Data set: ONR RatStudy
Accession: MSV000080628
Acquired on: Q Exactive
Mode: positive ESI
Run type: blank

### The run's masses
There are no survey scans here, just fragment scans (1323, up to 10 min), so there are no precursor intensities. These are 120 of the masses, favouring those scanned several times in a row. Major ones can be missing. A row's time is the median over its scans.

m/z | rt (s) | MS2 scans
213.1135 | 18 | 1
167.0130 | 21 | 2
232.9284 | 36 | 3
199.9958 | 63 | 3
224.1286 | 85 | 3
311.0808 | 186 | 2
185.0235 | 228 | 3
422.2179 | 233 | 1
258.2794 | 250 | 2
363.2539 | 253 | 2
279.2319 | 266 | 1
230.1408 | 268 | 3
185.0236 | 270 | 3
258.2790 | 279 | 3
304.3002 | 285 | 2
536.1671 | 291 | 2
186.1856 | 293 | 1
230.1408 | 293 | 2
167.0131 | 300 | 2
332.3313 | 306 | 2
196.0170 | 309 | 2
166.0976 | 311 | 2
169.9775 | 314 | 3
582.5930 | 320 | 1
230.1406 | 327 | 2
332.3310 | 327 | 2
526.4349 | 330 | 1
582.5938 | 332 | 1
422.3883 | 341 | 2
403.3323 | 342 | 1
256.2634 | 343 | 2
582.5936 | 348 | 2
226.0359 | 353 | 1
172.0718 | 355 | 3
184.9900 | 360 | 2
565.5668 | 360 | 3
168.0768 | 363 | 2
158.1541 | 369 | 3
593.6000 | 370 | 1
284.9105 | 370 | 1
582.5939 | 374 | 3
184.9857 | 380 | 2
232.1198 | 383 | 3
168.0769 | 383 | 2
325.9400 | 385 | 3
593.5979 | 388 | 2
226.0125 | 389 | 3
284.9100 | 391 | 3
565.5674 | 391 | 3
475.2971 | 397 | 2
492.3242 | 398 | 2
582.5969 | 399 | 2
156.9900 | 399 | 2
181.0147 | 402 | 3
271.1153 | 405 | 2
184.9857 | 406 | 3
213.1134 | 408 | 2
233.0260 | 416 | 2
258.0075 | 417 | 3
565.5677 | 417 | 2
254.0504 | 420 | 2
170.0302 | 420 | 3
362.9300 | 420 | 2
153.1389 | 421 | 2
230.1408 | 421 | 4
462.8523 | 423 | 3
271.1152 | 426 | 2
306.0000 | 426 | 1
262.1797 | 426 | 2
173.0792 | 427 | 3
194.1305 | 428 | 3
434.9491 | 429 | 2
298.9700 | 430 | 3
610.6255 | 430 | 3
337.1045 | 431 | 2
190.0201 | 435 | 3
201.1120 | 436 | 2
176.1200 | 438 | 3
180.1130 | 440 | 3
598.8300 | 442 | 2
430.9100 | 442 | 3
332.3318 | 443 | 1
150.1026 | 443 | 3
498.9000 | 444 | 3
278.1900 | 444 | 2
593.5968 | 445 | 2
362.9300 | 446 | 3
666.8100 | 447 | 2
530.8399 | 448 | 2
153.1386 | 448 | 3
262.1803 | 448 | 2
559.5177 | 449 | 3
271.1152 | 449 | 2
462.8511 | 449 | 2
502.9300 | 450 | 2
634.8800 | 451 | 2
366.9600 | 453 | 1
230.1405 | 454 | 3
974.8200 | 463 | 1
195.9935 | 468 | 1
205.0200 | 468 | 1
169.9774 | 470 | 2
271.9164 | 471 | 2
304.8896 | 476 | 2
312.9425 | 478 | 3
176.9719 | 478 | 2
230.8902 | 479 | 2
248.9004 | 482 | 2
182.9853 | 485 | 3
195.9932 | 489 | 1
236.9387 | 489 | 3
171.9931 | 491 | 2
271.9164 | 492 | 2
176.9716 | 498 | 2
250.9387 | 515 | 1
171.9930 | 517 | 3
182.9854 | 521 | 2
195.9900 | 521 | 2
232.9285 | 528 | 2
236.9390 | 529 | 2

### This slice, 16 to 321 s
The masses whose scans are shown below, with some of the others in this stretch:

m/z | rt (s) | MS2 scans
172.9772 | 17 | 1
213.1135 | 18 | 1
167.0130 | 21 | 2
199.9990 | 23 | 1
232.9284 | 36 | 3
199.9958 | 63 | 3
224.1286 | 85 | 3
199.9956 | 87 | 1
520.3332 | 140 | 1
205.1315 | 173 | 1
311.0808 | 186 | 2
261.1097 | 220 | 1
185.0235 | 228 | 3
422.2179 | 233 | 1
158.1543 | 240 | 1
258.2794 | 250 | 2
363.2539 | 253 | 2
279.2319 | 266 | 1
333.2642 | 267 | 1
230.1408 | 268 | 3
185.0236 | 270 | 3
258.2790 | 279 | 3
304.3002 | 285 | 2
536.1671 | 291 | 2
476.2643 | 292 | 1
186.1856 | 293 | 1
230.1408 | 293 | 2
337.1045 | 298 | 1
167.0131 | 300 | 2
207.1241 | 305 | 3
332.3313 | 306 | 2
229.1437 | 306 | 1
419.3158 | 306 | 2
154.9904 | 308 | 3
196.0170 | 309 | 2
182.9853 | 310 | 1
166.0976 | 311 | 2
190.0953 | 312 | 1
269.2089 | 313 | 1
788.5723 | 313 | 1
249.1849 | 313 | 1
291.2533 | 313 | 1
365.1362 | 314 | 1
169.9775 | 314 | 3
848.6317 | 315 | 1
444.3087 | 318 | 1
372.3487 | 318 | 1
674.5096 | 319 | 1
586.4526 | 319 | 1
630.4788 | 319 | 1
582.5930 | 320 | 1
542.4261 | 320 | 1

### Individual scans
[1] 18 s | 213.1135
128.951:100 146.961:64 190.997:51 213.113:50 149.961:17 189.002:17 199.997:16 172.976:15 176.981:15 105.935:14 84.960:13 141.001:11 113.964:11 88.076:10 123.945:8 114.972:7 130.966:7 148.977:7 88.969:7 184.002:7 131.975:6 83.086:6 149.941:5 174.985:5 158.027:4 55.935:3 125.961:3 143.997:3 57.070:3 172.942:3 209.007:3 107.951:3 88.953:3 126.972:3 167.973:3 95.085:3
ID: Ion formula probably C11H17O4+. The call may need more than this one scan. Some main peaks are unassigned, so the spectrum may be mixed.

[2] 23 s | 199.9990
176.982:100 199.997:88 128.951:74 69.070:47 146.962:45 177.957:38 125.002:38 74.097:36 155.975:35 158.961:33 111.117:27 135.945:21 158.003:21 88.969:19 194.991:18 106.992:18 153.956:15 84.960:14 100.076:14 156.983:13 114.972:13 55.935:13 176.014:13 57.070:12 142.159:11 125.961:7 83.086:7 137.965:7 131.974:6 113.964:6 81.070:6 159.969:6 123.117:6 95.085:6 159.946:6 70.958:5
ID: Likely inorganic or metal-containing ion. (p = 0.80)

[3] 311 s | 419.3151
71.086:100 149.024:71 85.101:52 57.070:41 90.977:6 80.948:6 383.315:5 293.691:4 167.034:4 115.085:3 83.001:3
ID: C26H43O4+; most likely C26H42O4 as [M+H]+. No structure assigned. (p = 0.97).
Assigned peaks: 57.070: C4H9+ | 71.086: C5H11+ | 85.101: C6H13+ | 149.024: C8H5O3+

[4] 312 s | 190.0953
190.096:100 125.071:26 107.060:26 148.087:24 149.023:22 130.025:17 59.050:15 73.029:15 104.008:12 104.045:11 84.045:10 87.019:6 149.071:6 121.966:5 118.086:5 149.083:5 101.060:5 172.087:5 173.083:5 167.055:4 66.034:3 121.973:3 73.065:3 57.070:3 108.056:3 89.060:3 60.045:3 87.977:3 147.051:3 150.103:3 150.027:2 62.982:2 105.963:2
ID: Low-mass fragments fit 172.087 C10H10N3+, 118.086 C5H12NO2+, 107.060 C6H7N2+, 84.045 C4H6NO+, 66.034 C4H4N+, 60.045 C2H6NO+, 59.050 C3H7O+, 57.070 C4H9+. Commonly read as 84.045 (glutamate or glutamine fragment), though other structures fit.

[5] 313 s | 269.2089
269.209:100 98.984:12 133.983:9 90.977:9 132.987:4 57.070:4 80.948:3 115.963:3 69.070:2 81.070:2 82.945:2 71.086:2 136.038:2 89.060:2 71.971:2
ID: Likely inorganic or metal-containing ion. This scan alone may not settle the call. (p = 0.78)

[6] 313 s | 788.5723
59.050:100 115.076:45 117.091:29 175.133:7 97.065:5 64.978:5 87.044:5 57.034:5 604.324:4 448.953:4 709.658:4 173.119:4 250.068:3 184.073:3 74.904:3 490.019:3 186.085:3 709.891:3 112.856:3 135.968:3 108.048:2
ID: Ion formula probably C39H82NO14+. (p = 0.66).
Assigned peaks: 57.034: C3H5O+ | 59.050: C3H7O+ | 87.044: C4H7O2+ | 97.065: C6H9O+ | 115.076: C6H11O2+ | 117.091: C6H13O2+ | 175.133: C9H19O3+

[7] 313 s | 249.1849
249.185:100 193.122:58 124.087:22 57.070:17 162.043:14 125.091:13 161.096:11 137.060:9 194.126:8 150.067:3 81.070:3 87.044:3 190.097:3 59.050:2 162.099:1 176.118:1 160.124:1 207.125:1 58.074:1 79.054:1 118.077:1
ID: Likely 3',5'-Bis(tert-butyl)-4'-hydroxyacetophenone, CC(=O)c1cc(C(C)(C)C)c(O)c(C(C)(C)C)c1 (C16H24O2, [M+H]+). (p = 0.70).
Structure candidates for C16H24O2 [M+H]+, most likely first: 3',5'-Bis(tert-butyl)-4'-hydroxyacetophenone, CC(=O)c1cc(C(C)(C)C)c(O)c(C(C)(C)C)c1, p=0.70 | methyl 3,5-ditert-butylbenzoate, COC(=O)c1cc(C(C)(C)C)cc(C(C)(C)C)c1, p=0.06 | 3,5-ditert-butyl-2-methoxybenzaldehyde, COc1c(C=O)cc(C(C)(C)C)cc1C(C)(C)C, p=0.04 | none of these, p=0.20
Assigned peaks: 57.070: C4H9+ (piece *C(C)(C)C) | 81.070: C6H9+ | 87.044: C4H7O2+ | 137.060: C8H9O2+ | 161.096: C11H13O+ | 193.122: C12H17O2+ (piece *c1cc(C(C)=O)cc(C(C)(C)C)c1O) | 249.185: C16H25O2+ precursor

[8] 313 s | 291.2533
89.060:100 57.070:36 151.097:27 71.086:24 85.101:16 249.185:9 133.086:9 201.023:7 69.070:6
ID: [M+H]+ of C16H34O4; probably 2-[2-(2-decoxyethoxy)ethoxy]ethanol, CCCCCCCCCCOCCOCCOCCO or a near isomer. (p = 0.72).
Assigned peaks: 57.070: C4H9+ | 69.070: C5H9+ | 71.086: C5H11+ | 85.101: C6H13+ | 151.097: C6H15O4+

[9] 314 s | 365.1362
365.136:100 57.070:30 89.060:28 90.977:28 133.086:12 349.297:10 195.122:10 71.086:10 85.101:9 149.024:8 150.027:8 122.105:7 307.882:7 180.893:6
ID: Tentatively Di(propylene glycol) dibenzoate, CC(COCC(C)OC(=O)c1ccccc1)OC(=O)c1ccccc1 or a related isomer (C20H22O5, [M+Na]+). This ion alone may not settle the call. (p = 0.64).
Assigned peaks: 57.070: C4H9+ | 71.086: C5H11+ | 85.101: C6H13+ | 149.024: C8H5O3+ | 365.136: C20H22NaO5+ precursor

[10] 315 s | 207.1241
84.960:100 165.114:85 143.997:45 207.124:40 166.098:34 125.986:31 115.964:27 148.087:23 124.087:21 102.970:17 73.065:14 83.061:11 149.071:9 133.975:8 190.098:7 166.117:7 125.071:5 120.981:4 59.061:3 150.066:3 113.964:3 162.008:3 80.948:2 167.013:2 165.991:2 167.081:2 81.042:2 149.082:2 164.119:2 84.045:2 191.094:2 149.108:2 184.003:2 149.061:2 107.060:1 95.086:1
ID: The ion is C10H15N4O+.

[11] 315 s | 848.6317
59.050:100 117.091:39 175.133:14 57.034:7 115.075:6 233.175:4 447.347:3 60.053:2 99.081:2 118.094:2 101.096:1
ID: Likely CC(O)COC(C)COC(C)COC(C)COC(C)COC(C)COC(C)COC(C)COC(C)COC(C)COC(C)COC(C)COC(C)COC(C)CO (C42H86O15, [M+NH4]+). (p = 0.78). Class: Organooxygen compounds.
Structure candidates for C42H86O15 [M+NH4]+, most likely first: CC(O)COC(C)COC(C)COC(C)COC(C)COC(C)COC(C)COC(C)COC(C)COC(C)COC(C)COC(C)COC(C)COC(C)CO, p=0.78 | none of these, p=0.22
Assigned peaks: 57.034: C3H5O+ | 59.050: C3H7O+ | 115.075: C6H11O2+ | 117.091: C6H13O2+ | 175.133: C9H19O3+ | 233.175: C12H25O4+

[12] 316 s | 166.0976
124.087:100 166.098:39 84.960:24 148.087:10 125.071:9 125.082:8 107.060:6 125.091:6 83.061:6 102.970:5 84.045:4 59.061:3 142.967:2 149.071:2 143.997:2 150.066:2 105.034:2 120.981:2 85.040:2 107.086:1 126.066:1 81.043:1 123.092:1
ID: C8H12N3O+; most likely C8H11N3O as [M+H]+. No structure assigned. (p = 0.86).
Structure candidates for C8H11N3O [M+H]+, most likely first: N-(2,4-diaminophenyl)acetamide, CC(=O)Nc1ccc(N)cc1N, p=0.08 | CC(=O)Nc1cnc(C)nc1C (in silico), p=0.05 | N-(2,5-dimethylpyrimidin-4-yl)acetamide, CC(=O)Nc1nc(C)ncc1C (in silico), p=0.03 | none of these, p=0.84
Assigned peaks: 83.061: C4H7N2+ | 84.045: C4H6NO+ | 107.060: C6H7N2+ | 124.087: C6H10N3+ | 125.071: C6H9N2O+ | 148.087: C8H10N3+ | 166.098: C8H12N3O+ precursor

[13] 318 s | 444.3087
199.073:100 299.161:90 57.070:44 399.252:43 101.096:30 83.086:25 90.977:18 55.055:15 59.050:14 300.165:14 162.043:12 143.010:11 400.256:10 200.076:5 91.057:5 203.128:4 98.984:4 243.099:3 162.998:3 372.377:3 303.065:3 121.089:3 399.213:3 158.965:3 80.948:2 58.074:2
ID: C20H47NO7P+; most likely C20H43O7P as [M+NH4]+. No structure assigned. (p = 0.86).
Assigned peaks: 55.055: C4H7+ | 57.070: C4H9+ | 59.050: C3H7O+ | 83.086: C6H11+ | 101.096: C6H13O+ | 143.010: C2H8O5P+ | 199.073: C6H16O5P+ | 299.161: C12H28O6P+ | 399.252: C18H40O7P+

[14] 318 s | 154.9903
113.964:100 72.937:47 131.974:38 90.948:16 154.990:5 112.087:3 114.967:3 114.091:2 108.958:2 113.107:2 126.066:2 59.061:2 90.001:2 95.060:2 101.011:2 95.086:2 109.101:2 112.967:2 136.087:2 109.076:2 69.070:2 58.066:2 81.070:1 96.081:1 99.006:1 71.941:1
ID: Likely inorganic or metal-containing ion. (p = 0.80)

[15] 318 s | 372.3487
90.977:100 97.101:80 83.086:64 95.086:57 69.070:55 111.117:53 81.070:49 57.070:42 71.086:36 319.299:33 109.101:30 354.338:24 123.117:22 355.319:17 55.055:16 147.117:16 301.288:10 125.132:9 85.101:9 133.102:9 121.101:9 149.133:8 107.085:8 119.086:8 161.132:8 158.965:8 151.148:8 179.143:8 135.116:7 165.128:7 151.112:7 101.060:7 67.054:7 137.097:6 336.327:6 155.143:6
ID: The ion is C22H46NO3+. (p = 0.99).
Assigned peaks: 55.055: C4H7+ | 57.070: C4H9+ | 67.054: C5H7+ | 69.070: C5H9+ | 71.086: C5H11+ | 81.070: C6H9+ | 83.086: C6H11+ | 85.101: C6H13+ | 95.086: C7H11+ | 97.101: C7H13+ | 101.060: C5H9O2+ | 107.085: C8H11+ | 109.101: C8H13+ | 111.117: C8H15+ | 119.086: C9H11+ | 121.101: C9H13+ | 123.117: C9H15+ | 125.132: C9H17+ | 133.102: C10H13+ | 135.116: C10H15+ | 137.097: C9H13O+ | 147.117: C11H15+ | 149.133: C11H17+ | 151.112: C10H15O+ | 151.148: C11H19+ | 155.143: C10H19O+ | 161.132: C12H17+ | 165.128: C11H17O+ | 179.143: C12H19O+ | 301.288: C22H37+ | 319.299: C22H39O+ | 336.327: C22H42NO+ | 354.338: C22H44NO2+ | 355.319: C22H43O3+

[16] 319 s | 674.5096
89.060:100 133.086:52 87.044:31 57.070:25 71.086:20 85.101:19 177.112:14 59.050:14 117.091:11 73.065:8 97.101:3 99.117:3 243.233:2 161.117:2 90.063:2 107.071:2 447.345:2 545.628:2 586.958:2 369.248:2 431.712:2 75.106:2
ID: Tentatively CCCCCCCCCCCOCCOCCOCCOCCOCCOCCOCCOCCOCCOCCOCCO or a related isomer (C33H68O12, [M+NH4]+). (p = 0.66).
Assigned peaks: 57.070: C4H9+ | 59.050: C3H7O+ | 71.086: C5H11+ | 73.065: C4H9O+ | 85.101: C6H13+ | 87.044: C4H7O2+ | 89.060: C4H9O2+ | 117.091: C6H13O2+ | 133.086: C6H13O3+ | 177.112: C8H17O4+

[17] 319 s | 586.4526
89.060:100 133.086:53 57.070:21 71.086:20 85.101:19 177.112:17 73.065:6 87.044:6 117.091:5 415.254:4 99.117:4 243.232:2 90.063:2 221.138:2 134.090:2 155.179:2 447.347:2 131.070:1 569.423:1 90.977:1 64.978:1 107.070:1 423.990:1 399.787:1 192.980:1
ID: Tentatively CCCCCCCCCCCOCCOCCOCCOCCOCCOCCOCCOCCOCCO or a related isomer (C29H60O10, [M+NH4]+). (p = 0.62).
Assigned peaks: 57.070: C4H9+ | 71.086: C5H11+ | 73.065: C4H9O+ | 85.101: C6H13+ | 87.044: C4H7O2+ | 89.060: C4H9O2+ | 117.091: C6H13O2+ | 133.086: C6H13O3+ | 177.112: C8H17O4+ | 415.254: C18H39O10+

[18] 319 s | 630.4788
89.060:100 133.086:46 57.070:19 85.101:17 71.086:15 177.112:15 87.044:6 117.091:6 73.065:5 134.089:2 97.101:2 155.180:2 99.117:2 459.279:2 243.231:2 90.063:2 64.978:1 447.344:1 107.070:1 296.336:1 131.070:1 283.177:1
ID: Tentatively CCCCCCCCCCCOCCOCCOCCOCCOCCOCCOCCOCCOCCOCCO or a related isomer (C31H64O11, [M+NH4]+). (p = 0.61). Class: Organooxygen compounds.
Assigned peaks: 57.070: C4H9+ | 71.086: C5H11+ | 73.065: C4H9O+ | 85.101: C6H13+ | 87.044: C4H7O2+ | 89.060: C4H9O2+ | 117.091: C6H13O2+ | 133.086: C6H13O3+ | 177.112: C8H17O4+

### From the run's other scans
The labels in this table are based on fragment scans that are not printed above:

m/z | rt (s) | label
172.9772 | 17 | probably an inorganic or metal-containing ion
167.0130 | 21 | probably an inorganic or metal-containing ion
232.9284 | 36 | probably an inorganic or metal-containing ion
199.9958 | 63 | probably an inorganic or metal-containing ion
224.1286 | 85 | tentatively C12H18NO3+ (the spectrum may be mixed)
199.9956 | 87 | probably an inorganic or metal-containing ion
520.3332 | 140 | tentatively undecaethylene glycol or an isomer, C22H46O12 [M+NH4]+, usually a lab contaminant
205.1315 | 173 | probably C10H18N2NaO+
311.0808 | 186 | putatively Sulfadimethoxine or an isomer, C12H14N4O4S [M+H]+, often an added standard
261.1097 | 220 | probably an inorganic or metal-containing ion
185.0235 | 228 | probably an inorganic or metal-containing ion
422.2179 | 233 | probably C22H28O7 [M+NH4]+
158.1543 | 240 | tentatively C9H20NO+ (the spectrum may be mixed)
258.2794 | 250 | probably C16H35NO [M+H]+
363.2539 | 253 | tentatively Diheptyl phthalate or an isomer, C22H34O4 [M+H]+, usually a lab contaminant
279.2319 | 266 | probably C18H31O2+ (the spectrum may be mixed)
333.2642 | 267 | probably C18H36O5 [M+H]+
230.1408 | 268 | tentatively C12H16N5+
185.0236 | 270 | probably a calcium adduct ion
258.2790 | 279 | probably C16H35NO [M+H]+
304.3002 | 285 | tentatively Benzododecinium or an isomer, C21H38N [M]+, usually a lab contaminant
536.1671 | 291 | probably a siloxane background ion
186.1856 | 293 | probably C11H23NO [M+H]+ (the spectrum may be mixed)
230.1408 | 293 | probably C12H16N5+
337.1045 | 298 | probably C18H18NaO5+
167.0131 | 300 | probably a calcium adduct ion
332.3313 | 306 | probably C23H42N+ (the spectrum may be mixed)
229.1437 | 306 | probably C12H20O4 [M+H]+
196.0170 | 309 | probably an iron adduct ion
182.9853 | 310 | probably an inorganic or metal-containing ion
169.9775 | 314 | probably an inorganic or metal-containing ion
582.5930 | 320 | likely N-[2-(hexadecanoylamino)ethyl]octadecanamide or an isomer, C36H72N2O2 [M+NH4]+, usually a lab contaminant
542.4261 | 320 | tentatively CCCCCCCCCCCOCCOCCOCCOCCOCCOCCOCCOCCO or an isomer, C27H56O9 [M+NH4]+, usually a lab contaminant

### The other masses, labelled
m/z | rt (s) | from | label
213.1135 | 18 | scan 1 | tentatively C11H17O4+ (the spectrum may be mixed)
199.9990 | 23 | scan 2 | probably an inorganic or metal-containing ion
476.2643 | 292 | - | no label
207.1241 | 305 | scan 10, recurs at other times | probably C10H15N4O+ (perhaps background, or a peak's tail)
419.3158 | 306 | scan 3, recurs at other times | probably C26H42O4 [M+H]+ (perhaps background, or a peak's tail)
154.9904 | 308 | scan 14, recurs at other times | probably an inorganic or metal-containing ion (perhaps background, or a peak's tail)
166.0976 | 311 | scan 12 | probably C8H11N3O [M+H]+
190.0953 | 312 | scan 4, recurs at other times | no label (perhaps background, or a peak's tail)
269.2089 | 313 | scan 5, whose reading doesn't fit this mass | no label
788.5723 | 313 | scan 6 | tentatively C39H82NO14+
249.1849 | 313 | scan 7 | likely 3',5'-Bis(tert-butyl)-4'-hydroxyacetophenone, C16H24O2 [M+H]+, usually a lab contaminant
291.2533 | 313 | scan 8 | likely 2-[2-(2-decoxyethoxy)ethoxy]ethanol or an isomer, C16H34O4 [M+H]+, usually a lab contaminant
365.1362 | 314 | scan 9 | tentatively Di(propylene glycol) dibenzoate or an isomer, C20H22O5 [M+Na]+, usually a lab contaminant
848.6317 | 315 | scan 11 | likely CC(O)COC(C)COC(C)COC(C)COC(C)COC(C)COC(C)COC(C)COC(C)COC(C)COC(C)COC(C)COC(C)COC(C)CO, C42H86O15 [M+NH4]+, usually a lab contaminant
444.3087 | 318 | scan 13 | probably C20H43O7P [M+NH4]+
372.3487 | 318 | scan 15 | C22H46NO3+
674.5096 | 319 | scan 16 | tentatively CCCCCCCCCCCOCCOCCOCCOCCOCCOCCOCCOCCOCCOCCOCCO or an isomer, C33H68O12 [M+NH4]+, usually a lab contaminant
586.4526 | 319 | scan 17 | tentatively CCCCCCCCCCCOCCOCCOCCOCCOCCOCCOCCOCCOCCO or an isomer, C29H60O10 [M+NH4]+, usually a lab contaminant
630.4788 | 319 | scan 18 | tentatively CCCCCCCCCCCOCCOCCOCCOCCOCCOCCOCCOCCOCCOCCO or an isomer, C31H64O11 [M+NH4]+, usually a lab contaminant